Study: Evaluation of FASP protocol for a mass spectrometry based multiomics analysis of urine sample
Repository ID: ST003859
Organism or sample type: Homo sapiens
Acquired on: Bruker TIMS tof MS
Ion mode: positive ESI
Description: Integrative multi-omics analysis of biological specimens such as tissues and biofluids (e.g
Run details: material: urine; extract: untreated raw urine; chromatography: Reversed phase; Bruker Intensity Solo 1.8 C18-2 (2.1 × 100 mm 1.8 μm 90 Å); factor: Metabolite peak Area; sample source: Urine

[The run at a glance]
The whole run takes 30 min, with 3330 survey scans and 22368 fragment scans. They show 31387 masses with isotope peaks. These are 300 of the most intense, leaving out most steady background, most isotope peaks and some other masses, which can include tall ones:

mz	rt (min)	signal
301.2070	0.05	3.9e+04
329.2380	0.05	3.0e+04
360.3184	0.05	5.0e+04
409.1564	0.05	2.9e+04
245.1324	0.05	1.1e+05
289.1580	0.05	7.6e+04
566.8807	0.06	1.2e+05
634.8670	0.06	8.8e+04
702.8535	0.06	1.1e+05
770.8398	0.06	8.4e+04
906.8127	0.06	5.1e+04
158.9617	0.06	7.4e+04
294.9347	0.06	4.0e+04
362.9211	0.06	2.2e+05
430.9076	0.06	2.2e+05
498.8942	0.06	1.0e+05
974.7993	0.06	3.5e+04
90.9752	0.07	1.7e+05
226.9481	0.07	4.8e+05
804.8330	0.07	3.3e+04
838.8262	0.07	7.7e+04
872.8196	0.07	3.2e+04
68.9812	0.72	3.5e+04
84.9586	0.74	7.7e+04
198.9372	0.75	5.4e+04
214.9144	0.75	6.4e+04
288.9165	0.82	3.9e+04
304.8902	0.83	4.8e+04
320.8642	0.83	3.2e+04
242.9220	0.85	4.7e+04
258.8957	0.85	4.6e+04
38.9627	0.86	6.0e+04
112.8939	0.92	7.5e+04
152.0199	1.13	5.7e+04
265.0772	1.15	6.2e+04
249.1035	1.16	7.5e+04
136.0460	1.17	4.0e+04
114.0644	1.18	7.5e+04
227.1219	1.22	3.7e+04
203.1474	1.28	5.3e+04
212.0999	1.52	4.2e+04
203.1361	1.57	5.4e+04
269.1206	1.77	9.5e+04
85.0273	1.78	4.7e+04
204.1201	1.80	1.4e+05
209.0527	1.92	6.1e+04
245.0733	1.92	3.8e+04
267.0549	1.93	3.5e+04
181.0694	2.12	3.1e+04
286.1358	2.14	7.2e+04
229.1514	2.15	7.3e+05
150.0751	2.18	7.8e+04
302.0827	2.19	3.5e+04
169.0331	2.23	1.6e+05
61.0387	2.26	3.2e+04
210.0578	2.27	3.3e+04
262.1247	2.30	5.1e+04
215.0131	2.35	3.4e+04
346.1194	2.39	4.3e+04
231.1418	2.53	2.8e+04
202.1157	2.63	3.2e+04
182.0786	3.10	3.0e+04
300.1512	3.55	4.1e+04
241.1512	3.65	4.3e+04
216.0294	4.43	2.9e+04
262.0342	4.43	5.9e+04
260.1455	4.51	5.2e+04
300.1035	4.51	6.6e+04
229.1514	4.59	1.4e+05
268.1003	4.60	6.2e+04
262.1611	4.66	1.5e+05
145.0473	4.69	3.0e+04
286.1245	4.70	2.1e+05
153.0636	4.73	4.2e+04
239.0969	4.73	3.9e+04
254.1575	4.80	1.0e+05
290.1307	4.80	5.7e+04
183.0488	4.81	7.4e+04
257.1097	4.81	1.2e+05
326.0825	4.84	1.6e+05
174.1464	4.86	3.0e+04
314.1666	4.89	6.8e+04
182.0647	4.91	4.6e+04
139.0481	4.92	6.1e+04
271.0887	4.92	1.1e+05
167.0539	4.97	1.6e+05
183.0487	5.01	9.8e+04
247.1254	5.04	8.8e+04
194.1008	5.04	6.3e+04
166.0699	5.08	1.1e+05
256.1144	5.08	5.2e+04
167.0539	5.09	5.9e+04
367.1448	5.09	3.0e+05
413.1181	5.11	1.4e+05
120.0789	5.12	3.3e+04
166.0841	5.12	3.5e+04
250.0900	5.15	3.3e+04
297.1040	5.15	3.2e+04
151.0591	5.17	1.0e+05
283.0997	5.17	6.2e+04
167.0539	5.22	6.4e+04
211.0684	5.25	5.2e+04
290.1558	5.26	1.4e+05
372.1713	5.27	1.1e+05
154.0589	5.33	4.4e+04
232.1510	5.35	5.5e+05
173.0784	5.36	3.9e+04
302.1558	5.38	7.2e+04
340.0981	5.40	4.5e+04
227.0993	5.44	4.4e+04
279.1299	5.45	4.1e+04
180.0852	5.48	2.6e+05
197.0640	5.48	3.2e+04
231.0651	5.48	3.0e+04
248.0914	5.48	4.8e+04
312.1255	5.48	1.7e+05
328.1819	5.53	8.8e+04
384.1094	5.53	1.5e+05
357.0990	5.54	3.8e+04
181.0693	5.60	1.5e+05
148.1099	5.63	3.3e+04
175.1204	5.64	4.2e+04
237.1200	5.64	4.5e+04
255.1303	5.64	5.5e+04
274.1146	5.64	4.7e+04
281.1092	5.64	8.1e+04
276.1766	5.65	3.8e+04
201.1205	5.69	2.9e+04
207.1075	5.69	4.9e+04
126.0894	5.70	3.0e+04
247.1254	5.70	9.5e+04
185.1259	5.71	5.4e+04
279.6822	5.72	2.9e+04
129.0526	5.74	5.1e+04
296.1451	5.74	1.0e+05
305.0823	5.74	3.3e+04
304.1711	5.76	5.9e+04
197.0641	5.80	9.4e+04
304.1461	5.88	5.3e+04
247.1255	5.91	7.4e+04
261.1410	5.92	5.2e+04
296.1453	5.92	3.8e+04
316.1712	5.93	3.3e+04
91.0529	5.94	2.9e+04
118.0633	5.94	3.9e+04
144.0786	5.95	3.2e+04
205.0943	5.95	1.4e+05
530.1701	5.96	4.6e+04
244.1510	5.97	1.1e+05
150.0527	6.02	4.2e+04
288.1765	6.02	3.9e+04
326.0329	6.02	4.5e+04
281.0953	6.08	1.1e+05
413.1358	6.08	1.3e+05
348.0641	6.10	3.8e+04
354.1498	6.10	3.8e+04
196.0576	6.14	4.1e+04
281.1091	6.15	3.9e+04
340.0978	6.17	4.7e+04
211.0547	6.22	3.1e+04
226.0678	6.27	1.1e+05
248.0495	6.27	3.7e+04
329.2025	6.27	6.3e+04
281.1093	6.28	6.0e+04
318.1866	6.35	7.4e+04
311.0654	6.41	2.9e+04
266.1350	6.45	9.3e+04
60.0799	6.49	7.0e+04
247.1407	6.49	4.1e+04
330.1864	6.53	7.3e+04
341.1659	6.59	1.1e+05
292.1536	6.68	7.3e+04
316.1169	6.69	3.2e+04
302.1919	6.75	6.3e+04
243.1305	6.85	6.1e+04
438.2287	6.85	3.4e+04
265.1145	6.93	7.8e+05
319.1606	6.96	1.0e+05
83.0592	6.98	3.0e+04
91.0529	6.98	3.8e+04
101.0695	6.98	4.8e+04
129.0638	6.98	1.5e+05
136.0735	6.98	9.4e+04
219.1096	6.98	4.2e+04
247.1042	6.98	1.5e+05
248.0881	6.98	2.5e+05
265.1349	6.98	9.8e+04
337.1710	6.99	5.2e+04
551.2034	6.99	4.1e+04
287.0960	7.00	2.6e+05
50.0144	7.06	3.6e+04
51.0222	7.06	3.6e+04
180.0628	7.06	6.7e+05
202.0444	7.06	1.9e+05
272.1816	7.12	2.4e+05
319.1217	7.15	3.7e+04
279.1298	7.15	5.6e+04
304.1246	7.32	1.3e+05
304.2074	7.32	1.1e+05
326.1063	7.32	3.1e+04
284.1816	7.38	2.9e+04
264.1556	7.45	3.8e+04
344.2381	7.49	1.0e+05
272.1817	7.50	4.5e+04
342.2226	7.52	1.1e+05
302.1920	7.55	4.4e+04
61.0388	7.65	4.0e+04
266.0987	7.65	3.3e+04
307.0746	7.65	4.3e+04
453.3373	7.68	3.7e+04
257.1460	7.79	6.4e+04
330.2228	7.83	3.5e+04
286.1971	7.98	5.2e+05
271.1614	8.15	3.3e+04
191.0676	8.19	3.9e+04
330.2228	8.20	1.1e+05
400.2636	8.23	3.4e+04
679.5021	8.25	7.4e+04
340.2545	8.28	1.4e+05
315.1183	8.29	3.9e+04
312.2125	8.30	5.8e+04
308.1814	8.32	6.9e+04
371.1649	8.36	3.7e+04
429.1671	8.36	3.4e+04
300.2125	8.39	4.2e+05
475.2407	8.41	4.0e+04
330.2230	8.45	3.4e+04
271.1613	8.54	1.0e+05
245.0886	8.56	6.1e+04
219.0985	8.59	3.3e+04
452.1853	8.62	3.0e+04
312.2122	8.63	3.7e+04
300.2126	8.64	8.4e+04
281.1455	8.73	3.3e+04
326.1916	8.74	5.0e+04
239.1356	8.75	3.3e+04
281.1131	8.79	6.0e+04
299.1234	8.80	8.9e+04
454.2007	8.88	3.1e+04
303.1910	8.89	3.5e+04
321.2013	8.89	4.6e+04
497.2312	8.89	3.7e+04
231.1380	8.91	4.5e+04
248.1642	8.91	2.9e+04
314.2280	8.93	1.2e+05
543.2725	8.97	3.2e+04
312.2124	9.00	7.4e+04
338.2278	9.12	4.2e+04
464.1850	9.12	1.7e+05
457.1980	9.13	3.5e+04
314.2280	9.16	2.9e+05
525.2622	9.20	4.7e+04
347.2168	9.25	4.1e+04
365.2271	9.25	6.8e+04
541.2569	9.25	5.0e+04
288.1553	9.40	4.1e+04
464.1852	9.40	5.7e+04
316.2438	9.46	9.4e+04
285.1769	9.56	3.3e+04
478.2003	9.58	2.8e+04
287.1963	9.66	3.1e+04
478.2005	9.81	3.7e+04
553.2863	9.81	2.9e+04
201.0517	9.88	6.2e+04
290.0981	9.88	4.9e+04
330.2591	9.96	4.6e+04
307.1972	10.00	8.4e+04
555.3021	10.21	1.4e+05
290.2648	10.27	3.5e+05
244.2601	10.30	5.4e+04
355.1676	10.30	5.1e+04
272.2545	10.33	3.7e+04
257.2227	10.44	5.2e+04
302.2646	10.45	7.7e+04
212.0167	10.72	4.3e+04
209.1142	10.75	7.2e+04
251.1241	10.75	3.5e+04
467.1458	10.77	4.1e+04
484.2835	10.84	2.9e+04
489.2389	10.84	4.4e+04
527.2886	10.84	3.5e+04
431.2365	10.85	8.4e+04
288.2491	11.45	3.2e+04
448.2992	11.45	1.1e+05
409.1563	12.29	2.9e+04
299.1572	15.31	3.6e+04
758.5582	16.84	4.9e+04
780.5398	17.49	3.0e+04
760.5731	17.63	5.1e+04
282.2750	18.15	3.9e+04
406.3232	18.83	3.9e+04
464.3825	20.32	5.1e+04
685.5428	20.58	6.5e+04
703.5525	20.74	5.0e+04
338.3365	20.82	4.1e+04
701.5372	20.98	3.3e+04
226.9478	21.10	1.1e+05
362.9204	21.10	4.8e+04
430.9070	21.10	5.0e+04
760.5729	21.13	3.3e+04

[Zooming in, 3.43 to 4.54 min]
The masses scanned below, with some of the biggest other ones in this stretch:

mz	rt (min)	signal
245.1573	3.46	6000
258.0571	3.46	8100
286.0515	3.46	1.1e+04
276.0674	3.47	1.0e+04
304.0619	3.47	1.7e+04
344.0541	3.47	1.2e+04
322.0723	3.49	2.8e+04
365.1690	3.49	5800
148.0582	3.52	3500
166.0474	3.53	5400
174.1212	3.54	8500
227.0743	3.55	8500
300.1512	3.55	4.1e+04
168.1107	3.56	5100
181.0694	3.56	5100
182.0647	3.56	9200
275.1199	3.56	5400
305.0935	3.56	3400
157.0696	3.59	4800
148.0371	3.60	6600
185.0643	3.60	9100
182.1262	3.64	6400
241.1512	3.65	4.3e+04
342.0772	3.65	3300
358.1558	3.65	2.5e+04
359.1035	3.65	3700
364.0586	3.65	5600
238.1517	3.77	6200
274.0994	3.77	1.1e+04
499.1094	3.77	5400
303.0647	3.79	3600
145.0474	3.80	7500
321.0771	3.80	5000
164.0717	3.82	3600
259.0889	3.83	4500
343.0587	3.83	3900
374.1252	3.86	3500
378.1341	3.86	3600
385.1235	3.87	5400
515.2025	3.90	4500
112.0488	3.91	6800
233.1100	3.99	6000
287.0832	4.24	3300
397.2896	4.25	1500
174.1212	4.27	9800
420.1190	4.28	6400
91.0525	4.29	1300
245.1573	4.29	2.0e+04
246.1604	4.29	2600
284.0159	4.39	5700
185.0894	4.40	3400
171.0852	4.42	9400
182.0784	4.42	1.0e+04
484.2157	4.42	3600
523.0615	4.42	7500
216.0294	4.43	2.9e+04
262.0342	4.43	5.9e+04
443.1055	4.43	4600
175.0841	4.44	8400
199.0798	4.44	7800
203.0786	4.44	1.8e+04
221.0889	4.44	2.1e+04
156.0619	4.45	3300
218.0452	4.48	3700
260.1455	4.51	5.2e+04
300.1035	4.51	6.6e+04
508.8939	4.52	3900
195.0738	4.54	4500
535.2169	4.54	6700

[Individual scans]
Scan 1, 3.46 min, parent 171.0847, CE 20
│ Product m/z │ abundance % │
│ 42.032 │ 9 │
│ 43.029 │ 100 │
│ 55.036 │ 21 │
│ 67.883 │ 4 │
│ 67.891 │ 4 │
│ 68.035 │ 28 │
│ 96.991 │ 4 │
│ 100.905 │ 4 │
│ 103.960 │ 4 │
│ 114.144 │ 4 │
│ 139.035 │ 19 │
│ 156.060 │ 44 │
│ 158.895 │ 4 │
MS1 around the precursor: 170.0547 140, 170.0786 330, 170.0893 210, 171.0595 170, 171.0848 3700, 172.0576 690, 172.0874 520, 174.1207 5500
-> Ion formula C6H11N4O2+; adduct and structure open. Estimated probability 0.97.
Fragment ions: 42.032 C2H4N+ loss of C4H7N3O2

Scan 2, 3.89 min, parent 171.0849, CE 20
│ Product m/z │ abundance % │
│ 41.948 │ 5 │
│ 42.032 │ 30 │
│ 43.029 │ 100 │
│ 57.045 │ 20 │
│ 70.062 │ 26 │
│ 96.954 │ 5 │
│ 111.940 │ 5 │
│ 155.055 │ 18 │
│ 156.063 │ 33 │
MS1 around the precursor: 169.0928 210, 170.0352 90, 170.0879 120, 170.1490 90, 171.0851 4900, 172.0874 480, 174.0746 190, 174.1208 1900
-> Ion formula C6H11N4O2+; adduct and structure open. Estimated probability 0.99.
Fragment ions: 42.032 C2H4N+ loss of C4H7N3O2 | 57.045 C2H5N2+ loss of C4H6N2O2 | 155.055 C5H7N4O2+ loss of CH4

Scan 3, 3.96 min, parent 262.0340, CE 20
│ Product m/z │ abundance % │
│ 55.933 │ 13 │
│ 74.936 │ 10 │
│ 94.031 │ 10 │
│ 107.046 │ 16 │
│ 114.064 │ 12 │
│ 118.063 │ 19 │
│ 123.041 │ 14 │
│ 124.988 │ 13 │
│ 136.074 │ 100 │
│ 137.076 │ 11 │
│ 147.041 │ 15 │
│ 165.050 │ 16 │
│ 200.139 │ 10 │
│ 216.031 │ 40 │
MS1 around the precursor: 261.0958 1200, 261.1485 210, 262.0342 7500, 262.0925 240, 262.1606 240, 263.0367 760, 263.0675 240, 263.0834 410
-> [M+H]+ of C9H11NO6S; best candidate, uncertain: tyrosine O-sulfate, NC(Cc1ccc(OS(=O)(=O)O)cc1)C(=O)O. This scan alone may not settle the call. Estimated probability 0.67.
Structure candidates for C9H11NO6S [M+H]+, most likely first: tyrosine O-sulfate, NC(Cc1ccc(OS(=O)(=O)O)cc1)C(=O)O (0.67) | N-sulfotyrosine, O=C(O)C(Cc1ccc(O)cc1)NS(=O)(=O)O (0.03) | something else (0.30)
Fragment ions: 94.031 C2H8NOS+ loss of C7H4O5 | 118.063 C8H8N+ loss of CH4O6S | 136.074 C8H10NO+ loss of CH2O5S | 216.031 C8H10NO4S+ loss of CH2O2

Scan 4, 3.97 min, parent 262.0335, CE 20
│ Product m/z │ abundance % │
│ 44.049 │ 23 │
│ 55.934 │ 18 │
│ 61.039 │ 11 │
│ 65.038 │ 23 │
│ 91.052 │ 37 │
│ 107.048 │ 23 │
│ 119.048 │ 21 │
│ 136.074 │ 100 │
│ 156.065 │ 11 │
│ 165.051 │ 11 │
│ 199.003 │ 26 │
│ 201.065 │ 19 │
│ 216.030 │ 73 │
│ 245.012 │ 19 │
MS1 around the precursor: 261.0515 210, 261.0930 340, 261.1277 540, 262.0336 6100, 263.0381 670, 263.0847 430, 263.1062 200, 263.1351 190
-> [M+H]+ of C9H11NO6S; best candidate, uncertain: tyrosine O-sulfate, NC(Cc1ccc(OS(=O)(=O)O)cc1)C(=O)O. Estimated probability 0.66. Likely class: Carboxylic acids and derivatives. This scan alone may not settle the call.
Structure candidates for C9H11NO6S [M+H]+, most likely first: tyrosine O-sulfate, NC(Cc1ccc(OS(=O)(=O)O)cc1)C(=O)O (0.66) | N-sulfotyrosine, O=C(O)C(Cc1ccc(O)cc1)NS(=O)(=O)O (0.03) | something else (0.31)
Fragment ions: 44.049 C2H6N+ | 65.038 C5H5+ loss of C4H7NO6S | 91.052 C7H7+ loss of C2H5NO6S | 107.048 C7H7O+ loss of C2H5NO5S | 119.048 C8H7O+ loss of CH5NO5S | 136.074 C8H10NO+ loss of CH2O5S | 156.065 C7H10NO3+ loss of C2H2O3S | 199.003 C8H7O4S+ loss of CH5NO2 | 216.030 C8H10NO4S+ loss of CH2O2 | 245.012 C9H9O6S+ loss of NH3

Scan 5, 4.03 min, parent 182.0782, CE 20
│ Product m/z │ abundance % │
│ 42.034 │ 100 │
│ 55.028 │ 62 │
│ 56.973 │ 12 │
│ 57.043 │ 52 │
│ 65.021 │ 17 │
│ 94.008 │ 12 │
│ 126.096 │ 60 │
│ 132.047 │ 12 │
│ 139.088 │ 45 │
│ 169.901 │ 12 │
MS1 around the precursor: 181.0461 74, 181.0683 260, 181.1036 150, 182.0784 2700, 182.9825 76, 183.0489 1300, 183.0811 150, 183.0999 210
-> Tentative composition C9H12NO3+. This scan alone may not settle the call. Some main peaks are unassigned, so the spectrum may be mixed.

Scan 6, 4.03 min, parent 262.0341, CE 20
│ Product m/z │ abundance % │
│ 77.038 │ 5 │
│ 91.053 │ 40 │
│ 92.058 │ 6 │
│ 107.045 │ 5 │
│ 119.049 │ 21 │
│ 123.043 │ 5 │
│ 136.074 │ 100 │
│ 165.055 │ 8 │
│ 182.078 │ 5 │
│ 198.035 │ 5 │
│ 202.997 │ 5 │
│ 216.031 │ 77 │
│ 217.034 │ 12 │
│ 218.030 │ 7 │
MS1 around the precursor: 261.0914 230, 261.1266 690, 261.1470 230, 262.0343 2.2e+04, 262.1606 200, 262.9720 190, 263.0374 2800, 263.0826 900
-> Likely tyrosine O-sulfate, NC(Cc1ccc(OS(=O)(=O)O)cc1)C(=O)O (C9H11NO6S, [M+H]+). Estimated probability 0.74. Likely class: Carboxylic acids and derivatives.
Structure candidates for C9H11NO6S [M+H]+, most likely first: tyrosine O-sulfate, NC(Cc1ccc(OS(=O)(=O)O)cc1)C(=O)O (0.74) | something else (0.26)
Fragment ions: 77.038 C6H5+ phenyl | 91.053 C7H7+ benzyl/tropylium | 119.049 C8H7O+ loss of CH5NO5S | 123.043 C7H7O2+ loss of C2H5NO4S | 136.074 C8H10NO+ tyrosine immonium | 165.055 C9H9O3+ loss of H3NO3S | 216.031 C8H10NO4S+ loss of CH2O2

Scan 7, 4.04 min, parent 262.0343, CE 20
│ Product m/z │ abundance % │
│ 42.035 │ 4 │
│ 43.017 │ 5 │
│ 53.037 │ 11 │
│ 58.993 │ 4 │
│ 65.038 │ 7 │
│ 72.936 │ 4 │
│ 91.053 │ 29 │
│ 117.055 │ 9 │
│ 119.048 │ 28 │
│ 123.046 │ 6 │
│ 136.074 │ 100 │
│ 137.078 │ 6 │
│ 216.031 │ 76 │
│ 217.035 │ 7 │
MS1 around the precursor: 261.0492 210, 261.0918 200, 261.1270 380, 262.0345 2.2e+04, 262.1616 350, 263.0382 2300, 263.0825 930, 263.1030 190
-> Likely tyrosine O-sulfate, NC(Cc1ccc(OS(=O)(=O)O)cc1)C(=O)O (C9H11NO6S, [M+H]+). Estimated probability 0.72.
Structure candidates for C9H11NO6S [M+H]+, most likely first: tyrosine O-sulfate, NC(Cc1ccc(OS(=O)(=O)O)cc1)C(=O)O (0.72) | N-sulfotyrosine, O=C(O)C(Cc1ccc(O)cc1)NS(=O)(=O)O (0.03) | something else (0.25)
Fragment ions: 43.017 C2H3O+ | 53.037 C4H5+ | 65.038 C5H5+ loss of C4H7NO6S | 91.053 C7H7+ benzyl/tropylium | 117.055 C5H9O3+ loss of C4H3NO3S | 119.048 C8H7O+ loss of CH5NO5S | 136.074 C8H10NO+ tyrosine immonium | 216.031 C8H10NO4S+ loss of CH2O2

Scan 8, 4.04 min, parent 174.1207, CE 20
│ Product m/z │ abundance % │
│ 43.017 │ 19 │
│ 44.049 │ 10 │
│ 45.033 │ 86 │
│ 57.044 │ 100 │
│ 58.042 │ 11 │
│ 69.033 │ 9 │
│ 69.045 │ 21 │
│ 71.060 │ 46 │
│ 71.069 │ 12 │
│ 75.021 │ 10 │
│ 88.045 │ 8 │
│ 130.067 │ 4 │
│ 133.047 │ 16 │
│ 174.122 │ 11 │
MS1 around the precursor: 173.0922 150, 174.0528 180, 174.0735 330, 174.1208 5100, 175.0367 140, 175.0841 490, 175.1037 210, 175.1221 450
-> Tentative composition C7H16N3O2+. Estimated probability 0.82.
Fragment ions: 43.017 C2H3O+ loss of C5H13N3O | 44.049 C2H6N+ loss of C5H10N2O2 | 45.033 C2H5O+ loss of C5H11N3O | 57.044 C2H5N2+ loss of C5H11NO2 | 69.033 C4H5O+ loss of C3H11N3O | 69.045 C3H5N2+ loss of C4H11NO2 | 71.060 C3H7N2+ loss of C4H9NO2 | 174.122 precursor

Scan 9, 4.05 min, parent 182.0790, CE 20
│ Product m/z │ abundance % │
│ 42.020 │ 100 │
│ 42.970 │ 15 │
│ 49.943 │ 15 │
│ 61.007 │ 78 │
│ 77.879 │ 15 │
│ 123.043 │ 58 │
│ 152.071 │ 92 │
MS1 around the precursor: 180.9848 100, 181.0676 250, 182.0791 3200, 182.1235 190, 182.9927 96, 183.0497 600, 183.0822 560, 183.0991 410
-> Tentative composition C9H12NO3+. This scan alone may not settle the call. Estimated probability 0.84.
Structure candidates for C9H11NO3 [M+H]+, most likely first: Tyrosine, NC(Cc1ccc(O)cc1)C(=O)O (0.24) | something else (0.76)
Fragment ions: 123.043 C7H7O2+ loss of C2H5NO | 152.071 C8H10NO2+ loss of CH2O

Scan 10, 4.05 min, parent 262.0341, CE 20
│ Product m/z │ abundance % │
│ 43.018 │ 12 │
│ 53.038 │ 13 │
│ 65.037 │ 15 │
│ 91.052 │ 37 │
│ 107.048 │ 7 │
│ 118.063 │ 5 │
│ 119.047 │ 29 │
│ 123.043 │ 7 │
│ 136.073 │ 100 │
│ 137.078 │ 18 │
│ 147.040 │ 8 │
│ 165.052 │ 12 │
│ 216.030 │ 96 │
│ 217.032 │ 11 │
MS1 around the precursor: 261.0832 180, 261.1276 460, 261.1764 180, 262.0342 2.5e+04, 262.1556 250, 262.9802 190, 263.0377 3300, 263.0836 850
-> Likely tyrosine O-sulfate, NC(Cc1ccc(OS(=O)(=O)O)cc1)C(=O)O (C9H11NO6S, [M+H]+). Estimated probability 0.73. Likely class: Carboxylic acids and derivatives.
Structure candidates for C9H11NO6S [M+H]+, most likely first: tyrosine O-sulfate, NC(Cc1ccc(OS(=O)(=O)O)cc1)C(=O)O (0.73) | N-sulfotyrosine, O=C(O)C(Cc1ccc(O)cc1)NS(=O)(=O)O (0.03) | something else (0.24)
Fragment ions: 43.018 C2H3O+ | 53.038 C4H5+ | 65.037 C5H5+ loss of C4H7NO6S | 91.052 C7H7+ benzyl/tropylium | 107.048 C7H7O+ hydroxybenzyl | 118.063 C8H8N+ loss of CH4O6S | 119.047 C8H7O+ loss of CH5NO5S | 123.043 C7H7O2+ loss of C2H5NO4S | 136.073 C8H10NO+ tyrosine immonium | 165.052 C9H9O3+ loss of H3NO3S | 216.030 C8H10NO4S+ loss of CH2O2

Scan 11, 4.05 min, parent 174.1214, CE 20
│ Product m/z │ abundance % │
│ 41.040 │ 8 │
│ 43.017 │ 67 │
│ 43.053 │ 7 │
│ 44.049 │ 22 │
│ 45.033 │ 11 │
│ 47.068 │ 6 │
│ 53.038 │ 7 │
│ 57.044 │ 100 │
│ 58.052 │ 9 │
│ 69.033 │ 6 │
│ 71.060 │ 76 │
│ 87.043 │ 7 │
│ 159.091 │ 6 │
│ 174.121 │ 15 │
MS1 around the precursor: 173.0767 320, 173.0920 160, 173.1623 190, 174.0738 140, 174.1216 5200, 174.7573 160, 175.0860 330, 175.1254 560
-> Ion formula C7H16N3O2+; adduct and structure open. This scan alone may not settle the call. Estimated probability 0.93.
Fragment ions: 41.040 C3H5+ loss of C4H11N3O2 | 43.017 C2H3O+ loss of C5H13N3O | 43.053 C3H7+ loss of C4H9N3O2 | 44.049 C2H6N+ loss of C5H10N2O2 | 45.033 C2H5O+ loss of C5H11N3O | 53.038 C4H5+ loss of C3H11N3O2 | 57.044 C2H5N2+ loss of C5H11NO2 | 69.033 C4H5O+ loss of C3H11N3O | 71.060 C3H7N2+ loss of C4H9NO2 | 87.043 C4H7O2+ loss of C3H9N3 | 174.121 precursor

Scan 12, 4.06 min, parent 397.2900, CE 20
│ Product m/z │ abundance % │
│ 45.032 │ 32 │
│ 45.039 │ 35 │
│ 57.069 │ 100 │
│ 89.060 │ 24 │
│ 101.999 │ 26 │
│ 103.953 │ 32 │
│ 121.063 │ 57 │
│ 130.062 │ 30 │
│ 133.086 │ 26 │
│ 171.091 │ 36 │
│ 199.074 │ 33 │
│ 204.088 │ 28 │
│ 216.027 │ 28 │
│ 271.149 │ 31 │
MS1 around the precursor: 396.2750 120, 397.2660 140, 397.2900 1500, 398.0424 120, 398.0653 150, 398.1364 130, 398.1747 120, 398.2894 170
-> By mass alone: 89.060 C4H9O2+, 57.069 C4H9+, 45.032 C2H5O+. No formula scored well. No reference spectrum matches.

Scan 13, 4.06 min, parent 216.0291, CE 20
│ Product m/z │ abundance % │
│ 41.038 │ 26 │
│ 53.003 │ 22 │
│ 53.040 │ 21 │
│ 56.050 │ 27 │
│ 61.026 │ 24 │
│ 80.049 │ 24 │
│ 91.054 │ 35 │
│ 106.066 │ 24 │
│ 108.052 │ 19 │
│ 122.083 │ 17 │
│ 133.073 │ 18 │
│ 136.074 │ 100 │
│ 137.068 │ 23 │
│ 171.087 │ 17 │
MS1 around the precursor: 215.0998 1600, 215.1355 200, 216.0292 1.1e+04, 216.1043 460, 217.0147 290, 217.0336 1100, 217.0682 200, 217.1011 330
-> Comes out with scan 6, whose fragments include this mass, so it may be a piece broken off in the ion source. Going by this scan only: Neutral losses: SO3 to 136.074. By mass alone: 56.050 C3H6N+, 53.040 C4H5+. Candidate ion formulas, none certain: C8H10NO4S+ 0.31. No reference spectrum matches.

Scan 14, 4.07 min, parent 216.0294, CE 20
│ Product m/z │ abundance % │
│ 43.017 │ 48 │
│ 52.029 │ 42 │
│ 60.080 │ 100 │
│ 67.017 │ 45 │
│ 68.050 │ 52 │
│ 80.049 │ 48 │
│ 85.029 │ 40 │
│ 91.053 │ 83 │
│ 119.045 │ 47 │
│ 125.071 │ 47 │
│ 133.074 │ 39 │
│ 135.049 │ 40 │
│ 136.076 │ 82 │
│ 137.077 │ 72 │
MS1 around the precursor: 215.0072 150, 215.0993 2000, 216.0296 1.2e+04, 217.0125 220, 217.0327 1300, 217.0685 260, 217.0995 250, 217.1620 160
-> Elutes with scan 6, which has this ion among its fragments, so it may be a piece broken off in the ion source. Without that clue: By mass alone: 85.029 C4H5O2+. Candidate ion formulas, none certain: C8H10NO4S+ 0.49. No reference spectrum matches.

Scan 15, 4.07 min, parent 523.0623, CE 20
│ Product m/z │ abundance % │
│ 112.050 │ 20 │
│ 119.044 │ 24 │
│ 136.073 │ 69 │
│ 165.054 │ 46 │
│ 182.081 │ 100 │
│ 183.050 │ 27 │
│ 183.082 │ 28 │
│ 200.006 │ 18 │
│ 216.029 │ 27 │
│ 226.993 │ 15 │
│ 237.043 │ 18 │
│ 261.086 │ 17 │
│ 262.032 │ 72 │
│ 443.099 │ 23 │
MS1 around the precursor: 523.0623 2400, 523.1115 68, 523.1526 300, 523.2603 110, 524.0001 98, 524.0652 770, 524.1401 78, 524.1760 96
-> Appears at about the same time as scan 6, and the two masses fit one molecule, C9H11NO6S, as [M+H]+ there and [2M+H]+ here. The ion is then C18H23N2O12S2+.
Fragment ions: 119.044 C3H7N2O3+ | 165.054 C9H9O3+ | 182.081 C9H12NO3+ | 216.029 C11H6NO4+ | 261.086 C13H13N2O4+

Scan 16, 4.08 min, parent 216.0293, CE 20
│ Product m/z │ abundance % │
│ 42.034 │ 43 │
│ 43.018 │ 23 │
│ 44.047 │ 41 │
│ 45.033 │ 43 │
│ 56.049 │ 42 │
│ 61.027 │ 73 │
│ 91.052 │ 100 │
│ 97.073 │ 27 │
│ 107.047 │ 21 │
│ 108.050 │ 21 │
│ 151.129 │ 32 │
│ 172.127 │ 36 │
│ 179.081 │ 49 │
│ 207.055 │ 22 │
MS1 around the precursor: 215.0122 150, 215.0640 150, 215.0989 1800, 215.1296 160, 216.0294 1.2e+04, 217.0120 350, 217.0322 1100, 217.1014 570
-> Appears at about the same time as scan 6, which has this ion among its fragments, so it may be a piece formed before the scan. Without that clue: By mass alone: 61.027 C2H5O2+, 44.047 C2H6N+, 43.018 C2H3O+, 42.034 C2H4N+. No formula scored well. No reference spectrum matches.

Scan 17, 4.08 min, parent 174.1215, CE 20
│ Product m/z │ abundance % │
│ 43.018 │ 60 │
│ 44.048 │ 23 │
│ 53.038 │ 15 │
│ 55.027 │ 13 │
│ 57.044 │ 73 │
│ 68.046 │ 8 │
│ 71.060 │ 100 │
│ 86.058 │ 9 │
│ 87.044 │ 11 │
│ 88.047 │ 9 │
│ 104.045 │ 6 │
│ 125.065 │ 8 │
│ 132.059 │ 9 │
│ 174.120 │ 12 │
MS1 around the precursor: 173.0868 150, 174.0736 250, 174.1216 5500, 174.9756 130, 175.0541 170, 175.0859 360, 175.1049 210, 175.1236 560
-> Ion formula C7H16N3O2+; adduct and structure open. This scan alone may not settle the call. Estimated probability 0.94.
Fragment ions: 43.018 C2H3O+ loss of C5H13N3O | 44.048 C2H6N+ loss of C5H10N2O2 | 53.038 C4H5+ loss of C3H11N3O2 | 55.027 C2H3N2+ loss of C5H13NO2 | 57.044 C2H5N2+ loss of C5H11NO2 | 71.060 C3H7N2+ loss of C4H9NO2 | 86.058 C4H8NO+ loss of C3H8N2O | 87.044 C4H7O2+ loss of C3H9N3

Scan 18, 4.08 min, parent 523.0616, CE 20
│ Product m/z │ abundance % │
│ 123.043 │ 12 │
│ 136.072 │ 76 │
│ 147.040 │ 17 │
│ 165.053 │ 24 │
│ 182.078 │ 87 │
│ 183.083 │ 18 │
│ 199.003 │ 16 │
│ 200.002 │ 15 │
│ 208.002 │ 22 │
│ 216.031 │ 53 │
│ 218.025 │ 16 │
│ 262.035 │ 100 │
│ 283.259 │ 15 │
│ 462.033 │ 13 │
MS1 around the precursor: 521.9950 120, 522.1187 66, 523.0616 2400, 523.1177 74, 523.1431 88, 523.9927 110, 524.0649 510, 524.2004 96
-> Elutes with scan 6, and the two masses fit one molecule, C9H11NO6S, as [M+H]+ there and [2M+H]+ here. That would make the ion C18H23N2O12S2+.
Fragment ions: 123.043 C7H7O2+ | 147.040 C4H7N2O4+ | 165.053 C9H9O3+

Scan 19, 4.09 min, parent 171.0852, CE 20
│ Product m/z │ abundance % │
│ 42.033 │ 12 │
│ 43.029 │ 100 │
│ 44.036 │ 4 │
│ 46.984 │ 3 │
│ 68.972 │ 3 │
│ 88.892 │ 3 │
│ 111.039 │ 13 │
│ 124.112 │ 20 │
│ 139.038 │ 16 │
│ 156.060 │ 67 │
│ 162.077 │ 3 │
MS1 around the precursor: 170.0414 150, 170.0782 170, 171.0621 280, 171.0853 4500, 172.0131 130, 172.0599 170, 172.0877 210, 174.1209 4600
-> Ion formula C6H11N4O2+; adduct and structure open. Estimated probability 0.97.
Fragment ions: 42.033 C2H4N+ loss of C4H7N3O2

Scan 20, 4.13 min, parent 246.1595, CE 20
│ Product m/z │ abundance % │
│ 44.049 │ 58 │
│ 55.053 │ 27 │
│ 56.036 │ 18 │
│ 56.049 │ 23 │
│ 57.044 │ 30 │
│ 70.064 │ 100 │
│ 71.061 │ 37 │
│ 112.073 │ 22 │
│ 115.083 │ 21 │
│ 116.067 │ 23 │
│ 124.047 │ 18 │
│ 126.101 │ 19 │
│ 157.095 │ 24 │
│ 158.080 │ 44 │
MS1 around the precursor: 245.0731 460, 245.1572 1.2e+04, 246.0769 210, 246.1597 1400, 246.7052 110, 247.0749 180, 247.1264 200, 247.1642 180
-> Ion C10H21N4O3+, likely [M+H]+ of C10H20N4O3; structure open. The selected precursor is its M+1 isotope peak. Estimated probability 0.77.

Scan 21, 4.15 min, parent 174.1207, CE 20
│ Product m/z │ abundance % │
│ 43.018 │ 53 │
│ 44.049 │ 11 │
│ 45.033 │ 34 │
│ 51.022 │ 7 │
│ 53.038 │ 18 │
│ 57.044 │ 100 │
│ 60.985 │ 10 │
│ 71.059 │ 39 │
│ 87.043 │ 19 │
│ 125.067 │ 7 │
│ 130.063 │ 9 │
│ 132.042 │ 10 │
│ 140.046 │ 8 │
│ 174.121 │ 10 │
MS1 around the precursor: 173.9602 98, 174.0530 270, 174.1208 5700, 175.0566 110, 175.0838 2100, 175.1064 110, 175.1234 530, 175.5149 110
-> Ion formula C7H16N3O2+; adduct and structure open. Estimated probability 0.97.
Fragment ions: 43.018 C2H3O+ loss of C5H13N3O | 44.049 C2H6N+ loss of C5H10N2O2 | 45.033 C2H5O+ loss of C5H11N3O | 51.022 C4H3+ | 53.038 C4H5+ loss of C3H11N3O2 | 57.044 C2H5N2+ loss of C5H11NO2 | 71.059 C3H7N2+ loss of C4H9NO2 | 87.043 C4H7O2+ loss of C3H9N3

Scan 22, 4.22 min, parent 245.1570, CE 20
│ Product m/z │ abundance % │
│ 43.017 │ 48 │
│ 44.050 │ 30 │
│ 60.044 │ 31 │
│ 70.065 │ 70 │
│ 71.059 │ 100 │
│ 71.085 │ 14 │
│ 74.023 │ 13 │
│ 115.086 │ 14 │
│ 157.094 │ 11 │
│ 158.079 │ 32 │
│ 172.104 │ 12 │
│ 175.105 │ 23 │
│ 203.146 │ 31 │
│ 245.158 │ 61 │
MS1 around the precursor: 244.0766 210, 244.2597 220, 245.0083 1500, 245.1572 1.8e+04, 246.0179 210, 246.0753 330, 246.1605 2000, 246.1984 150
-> Ion C10H21N4O3+, likely [M+H]+ of C10H20N4O3; structure open. Estimated probability 0.89. Likely class: Carboxylic acids and derivatives.
Structure candidates for C10H20N4O3 [M+H]+, most likely first: CN=C(NC)NCCCC(NC(C)=O)C(=O)O (in silico) (0.21) | something else (0.79)
Fragment ions: 43.017 C2H3O+ | 44.050 C2H6N+ | 60.044 C2H6NO+ loss of C8H15N3O2 | 70.065 C4H8N+ loss of C6H13N3O3 | 71.059 C3H7N2+ loss of C7H14N2O3 | 71.085 C5H11+ loss of C5H10N4O3 | 74.023 C2H4NO2+ loss of C8H17N3O | 115.086 C5H11N2O+ loss of C5H10N2O2 | 175.105 C7H15N2O3+ loss of C3H6N2 | 245.158 precursor

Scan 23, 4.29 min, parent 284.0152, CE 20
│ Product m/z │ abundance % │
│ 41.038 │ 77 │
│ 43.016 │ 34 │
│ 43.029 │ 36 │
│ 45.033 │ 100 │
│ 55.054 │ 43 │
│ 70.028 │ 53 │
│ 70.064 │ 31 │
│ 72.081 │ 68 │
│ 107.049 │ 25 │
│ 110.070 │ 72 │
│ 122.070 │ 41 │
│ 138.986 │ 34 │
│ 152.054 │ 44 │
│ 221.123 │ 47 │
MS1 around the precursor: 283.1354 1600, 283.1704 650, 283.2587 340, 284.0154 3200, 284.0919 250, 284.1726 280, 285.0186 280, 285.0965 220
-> This mass peaks at the same time as that of scan 6, and the two masses fit one molecule, C9H11NO6S, as [M+H]+ there and [M+Na]+ here. [M+Na]+ of C9H11NO6S; best candidate, uncertain: tyrosine O-sulfate, NC(Cc1ccc(OS(=O)(=O)O)cc1)C(=O)O. Another ion of the same compound would help confirm this. Estimated probability 0.67.
Fragment ions: 41.038 C3H5+ | 43.016 C2H3O+ | 45.033 C2H5O+ | 55.054 C4H7+ | 70.028 C3H4NO+ | 70.064 C4H8N+ | 107.049 C7H7O+ loss of C2H4NNaO5S

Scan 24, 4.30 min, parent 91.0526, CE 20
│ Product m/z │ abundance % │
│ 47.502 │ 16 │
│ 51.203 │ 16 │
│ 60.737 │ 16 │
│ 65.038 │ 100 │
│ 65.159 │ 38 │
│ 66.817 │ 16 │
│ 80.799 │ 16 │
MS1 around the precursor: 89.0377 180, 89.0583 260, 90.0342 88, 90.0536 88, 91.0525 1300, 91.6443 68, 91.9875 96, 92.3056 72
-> Tentative composition C7H7+. Possibly formed in the source. Some main peaks are unassigned, so the spectrum may be mixed.

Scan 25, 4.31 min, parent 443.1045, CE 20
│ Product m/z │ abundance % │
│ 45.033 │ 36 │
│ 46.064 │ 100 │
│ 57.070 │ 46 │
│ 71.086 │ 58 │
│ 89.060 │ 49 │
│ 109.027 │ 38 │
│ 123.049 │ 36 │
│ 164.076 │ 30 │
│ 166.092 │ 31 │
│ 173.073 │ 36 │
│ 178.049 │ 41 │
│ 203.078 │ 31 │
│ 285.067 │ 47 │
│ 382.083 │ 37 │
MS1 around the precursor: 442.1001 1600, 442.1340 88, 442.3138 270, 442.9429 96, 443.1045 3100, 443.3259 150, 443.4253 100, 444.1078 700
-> By mass alone: 89.060 C4H9O2+, 71.086 C5H11+, 57.070 C4H9+, 46.064 C2H8N+, 45.033 C2H5O+. No formula scored well. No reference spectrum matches.

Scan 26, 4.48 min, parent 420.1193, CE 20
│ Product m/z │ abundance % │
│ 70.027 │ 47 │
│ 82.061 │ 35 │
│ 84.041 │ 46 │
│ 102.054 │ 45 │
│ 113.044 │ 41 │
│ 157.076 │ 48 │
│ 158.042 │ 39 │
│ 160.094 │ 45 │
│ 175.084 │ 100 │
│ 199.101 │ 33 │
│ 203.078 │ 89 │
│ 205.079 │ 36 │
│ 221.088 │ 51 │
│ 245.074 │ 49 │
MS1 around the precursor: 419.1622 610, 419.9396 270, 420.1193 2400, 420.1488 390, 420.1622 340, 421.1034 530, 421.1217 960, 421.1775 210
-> By mass alone: 102.054 C4H8NO2+, 70.027 C3H4NO+. No formula scored well. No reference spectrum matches.

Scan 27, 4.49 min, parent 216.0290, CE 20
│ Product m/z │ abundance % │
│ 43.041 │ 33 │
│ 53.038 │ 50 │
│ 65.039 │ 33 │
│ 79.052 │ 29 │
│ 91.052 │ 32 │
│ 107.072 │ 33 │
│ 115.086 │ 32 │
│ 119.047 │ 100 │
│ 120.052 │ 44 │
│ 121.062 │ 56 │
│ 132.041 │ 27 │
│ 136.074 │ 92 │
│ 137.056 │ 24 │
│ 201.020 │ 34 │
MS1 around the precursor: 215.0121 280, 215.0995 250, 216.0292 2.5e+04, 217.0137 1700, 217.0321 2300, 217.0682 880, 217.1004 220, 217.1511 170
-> This mass peaks at the same time as that of scan 6, whose fragments include this mass, so it may be a piece broken off in the ion source. Going by this scan only: Neutral losses: SO3 to 136.074. Candidate ion formulas, none certain: C8H10NO4S+ 0.50. Top candidate: [M+H]+ of C8H9NO4S. Assuming C8H10NO4S+: assigned ions: 136.074 C8H10NO+, 121.062 C8H9O+, 119.047 C8H7O+, 91.052 C7H7+, 79.052 C6H7+, 65.039 C5H5+, 53.038 C4H5+. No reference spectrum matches.

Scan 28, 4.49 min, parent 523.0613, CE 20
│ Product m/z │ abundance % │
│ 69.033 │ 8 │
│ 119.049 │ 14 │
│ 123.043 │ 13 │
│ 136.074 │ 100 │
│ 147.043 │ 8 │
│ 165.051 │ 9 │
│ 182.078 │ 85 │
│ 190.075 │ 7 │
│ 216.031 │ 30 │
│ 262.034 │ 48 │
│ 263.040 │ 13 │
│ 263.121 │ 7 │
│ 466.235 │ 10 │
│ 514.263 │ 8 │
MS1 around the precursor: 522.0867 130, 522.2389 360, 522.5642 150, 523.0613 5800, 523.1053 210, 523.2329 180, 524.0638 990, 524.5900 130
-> This mass peaks at the same time as that of scan 6, and together they fit one molecule, C9H11NO6S, as [M+H]+ there and [2M+H]+ here. The ion is then C18H23N2O12S2+.
Fragment ions: 69.033 C4H5O+ | 119.049 C8H7O+ | 123.043 C7H7O2+ | 136.074 C8H10NO+ | 147.043 C9H7O2+ | 182.078 C9H12NO3+ | 216.031 C8H10NO4S+

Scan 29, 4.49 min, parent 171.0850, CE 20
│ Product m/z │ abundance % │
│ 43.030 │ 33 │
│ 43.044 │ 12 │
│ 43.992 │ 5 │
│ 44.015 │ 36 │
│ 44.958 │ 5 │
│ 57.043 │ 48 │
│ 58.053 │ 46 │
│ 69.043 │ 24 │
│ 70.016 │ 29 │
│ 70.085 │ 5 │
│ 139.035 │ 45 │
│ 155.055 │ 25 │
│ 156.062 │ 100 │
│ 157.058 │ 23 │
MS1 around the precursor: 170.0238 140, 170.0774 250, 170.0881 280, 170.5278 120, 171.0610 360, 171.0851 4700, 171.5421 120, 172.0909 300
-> Ion formula C6H11N4O2+; adduct and structure open. This scan alone may not settle the call. Estimated probability 0.97.
Fragment ions: 57.043 C2H5N2+ loss of C4H6N2O2 | 69.043 C3H5N2+ loss of C3H6N2O2 | 155.055 C5H7N4O2+ loss of CH4

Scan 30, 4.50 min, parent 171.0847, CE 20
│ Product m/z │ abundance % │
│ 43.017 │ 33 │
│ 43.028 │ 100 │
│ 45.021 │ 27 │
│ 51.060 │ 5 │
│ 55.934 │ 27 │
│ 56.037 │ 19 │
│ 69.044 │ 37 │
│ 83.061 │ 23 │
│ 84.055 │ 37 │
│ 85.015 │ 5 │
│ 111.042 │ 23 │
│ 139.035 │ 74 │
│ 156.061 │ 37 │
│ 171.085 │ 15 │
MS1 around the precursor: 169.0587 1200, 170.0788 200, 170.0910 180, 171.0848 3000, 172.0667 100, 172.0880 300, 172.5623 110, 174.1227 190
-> Ion formula C6H11N4O2+; adduct and structure open. Estimated probability 0.96. Likely class: Diazines. This scan alone may not settle the call.
Fragment ions: 43.017 C2H3O+ loss of C4H8N4O | 69.044 C3H5N2+ loss of C3H6N2O2 | 83.061 C4H7N2+ loss of C2H4N2O2 | 84.055 C3H6N3+ loss of C3H5NO2 | 171.085 precursor

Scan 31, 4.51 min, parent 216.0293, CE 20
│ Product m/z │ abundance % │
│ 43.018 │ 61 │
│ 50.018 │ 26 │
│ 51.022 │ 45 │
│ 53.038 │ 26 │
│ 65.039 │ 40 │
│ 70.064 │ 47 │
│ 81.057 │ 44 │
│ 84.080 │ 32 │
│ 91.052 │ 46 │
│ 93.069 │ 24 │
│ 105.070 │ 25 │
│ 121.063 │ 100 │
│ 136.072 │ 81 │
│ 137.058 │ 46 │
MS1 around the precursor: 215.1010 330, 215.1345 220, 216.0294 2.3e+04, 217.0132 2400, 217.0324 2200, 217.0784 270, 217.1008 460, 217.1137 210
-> This mass peaks at the same time as that of scan 6, which has this ion among its fragments, so it may be a piece formed before the scan. From this scan alone: Neutral losses: SO3 to 136.072. By mass alone: 70.064 C4H8N+, 65.039 C5H5+, 43.018 C2H3O+. No formula scored well. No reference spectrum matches.

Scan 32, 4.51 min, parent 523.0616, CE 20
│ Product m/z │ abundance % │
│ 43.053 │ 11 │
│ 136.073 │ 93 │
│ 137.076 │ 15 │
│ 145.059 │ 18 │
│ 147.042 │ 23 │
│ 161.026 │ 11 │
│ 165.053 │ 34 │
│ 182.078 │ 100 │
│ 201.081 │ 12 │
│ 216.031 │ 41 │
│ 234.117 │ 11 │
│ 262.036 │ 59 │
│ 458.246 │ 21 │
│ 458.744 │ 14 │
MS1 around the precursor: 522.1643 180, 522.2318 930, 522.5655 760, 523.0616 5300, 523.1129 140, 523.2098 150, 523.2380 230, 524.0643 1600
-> This mass peaks at the same time as that of scan 6, and the two masses fit one molecule, C9H11NO6S, as [M+H]+ there and [2M+H]+ here. That would make the ion C18H23N2O12S2+.
Fragment ions: 43.053 C3H7+ | 136.073 C8H10NO+ | 145.059 C5H9N2O3+ | 147.042 C9H7O2+ | 161.026 C6H9O3S+ | 165.053 C9H9O3+ | 216.031 C8H10NO4S+

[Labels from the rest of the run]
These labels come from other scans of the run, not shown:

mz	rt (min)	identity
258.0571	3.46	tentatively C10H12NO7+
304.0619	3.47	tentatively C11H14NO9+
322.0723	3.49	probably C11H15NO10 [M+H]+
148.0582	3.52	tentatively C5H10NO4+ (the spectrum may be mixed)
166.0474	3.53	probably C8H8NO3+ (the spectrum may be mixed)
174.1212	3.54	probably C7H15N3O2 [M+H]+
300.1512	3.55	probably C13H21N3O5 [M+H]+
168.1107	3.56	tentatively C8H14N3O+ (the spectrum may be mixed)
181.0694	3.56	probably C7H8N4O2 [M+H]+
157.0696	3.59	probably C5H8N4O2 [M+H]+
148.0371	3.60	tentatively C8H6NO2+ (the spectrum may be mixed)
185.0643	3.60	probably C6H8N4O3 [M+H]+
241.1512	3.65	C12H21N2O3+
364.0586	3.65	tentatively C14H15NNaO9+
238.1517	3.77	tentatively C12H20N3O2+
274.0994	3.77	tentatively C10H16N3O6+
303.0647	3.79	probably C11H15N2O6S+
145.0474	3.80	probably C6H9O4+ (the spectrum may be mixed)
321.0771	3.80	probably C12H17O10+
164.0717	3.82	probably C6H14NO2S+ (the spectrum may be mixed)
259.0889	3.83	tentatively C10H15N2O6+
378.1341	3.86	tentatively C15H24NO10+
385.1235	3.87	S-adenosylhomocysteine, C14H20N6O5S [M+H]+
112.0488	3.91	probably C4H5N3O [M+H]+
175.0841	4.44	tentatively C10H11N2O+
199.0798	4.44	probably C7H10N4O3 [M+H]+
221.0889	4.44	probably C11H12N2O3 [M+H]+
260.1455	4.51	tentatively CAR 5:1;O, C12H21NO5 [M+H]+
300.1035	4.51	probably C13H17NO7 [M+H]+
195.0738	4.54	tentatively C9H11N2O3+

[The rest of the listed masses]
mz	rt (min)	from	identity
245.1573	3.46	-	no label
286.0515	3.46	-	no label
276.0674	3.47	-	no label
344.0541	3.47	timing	probably [M+Na]+ of the molecule that gives 322.0723 (C11H15NO10)
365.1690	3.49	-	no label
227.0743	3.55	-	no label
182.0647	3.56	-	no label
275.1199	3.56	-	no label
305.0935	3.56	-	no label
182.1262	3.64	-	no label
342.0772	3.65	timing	probably [M+H]+ of the molecule that gives 364.0586 (tentatively C14H15NO9)
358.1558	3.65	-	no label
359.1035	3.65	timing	probably [M+NH4]+ of the molecule that gives 364.0586 (tentatively C14H15NO9)
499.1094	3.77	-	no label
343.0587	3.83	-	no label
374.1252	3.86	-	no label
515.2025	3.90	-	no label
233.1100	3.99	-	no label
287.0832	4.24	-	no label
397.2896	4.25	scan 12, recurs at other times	no label (perhaps background, or a peak's tail)
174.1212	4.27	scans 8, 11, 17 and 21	tentatively C7H16N3O2+
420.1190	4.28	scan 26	no label
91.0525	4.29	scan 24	tentatively C7H7+ (the spectrum may be mixed)
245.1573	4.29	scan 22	probably C10H20N4O3 [M+H]+
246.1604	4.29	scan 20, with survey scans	probably an isotope peak of 245.1573
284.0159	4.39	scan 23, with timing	probably [M+Na]+ of the molecule that gives 262.0342 (likely tyrosine O-sulfate)
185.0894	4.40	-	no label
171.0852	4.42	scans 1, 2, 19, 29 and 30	C6H11N4O2+
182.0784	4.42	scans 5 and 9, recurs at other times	tentatively C9H12NO3+ (the spectrum may be mixed) (perhaps background, or a peak's tail)
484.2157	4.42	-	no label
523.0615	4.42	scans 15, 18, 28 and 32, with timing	probably [2M+H]+ of the molecule that gives 262.0342 (likely tyrosine O-sulfate)
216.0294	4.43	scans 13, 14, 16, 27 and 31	no label
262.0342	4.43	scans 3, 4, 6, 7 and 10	likely tyrosine O-sulfate, C9H11NO6S [M+H]+
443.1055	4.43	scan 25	no label
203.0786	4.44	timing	probably [M+H-H2O]+ of the molecule that gives 221.0889 (C11H12N2O3)
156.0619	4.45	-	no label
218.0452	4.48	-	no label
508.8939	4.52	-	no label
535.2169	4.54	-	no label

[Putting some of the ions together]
- At 3.49 min, 2 masses probably come from one molecule, C11H15NO10: 322.0723 [M+H]+ and 344.0541 [M+Na]+.
- At 3.65 min, 3 masses probably come from one molecule, C14H15NO9: 364.0586 [M+Na]+, 342.0772 [M+H]+ and 359.1035 [M+NH4]+.
- At 4.43 min, 3 masses probably come from one molecule, likely tyrosine O-sulfate (C9H11NO6S): 262.0342 [M+H]+, 284.0159 [M+Na]+ and 523.0615 [2M+H]+.
- At 4.44 min, 2 masses probably come from one molecule, C11H12N2O3: 221.0889 [M+H]+ and 203.0786 [M+H-H2O]+.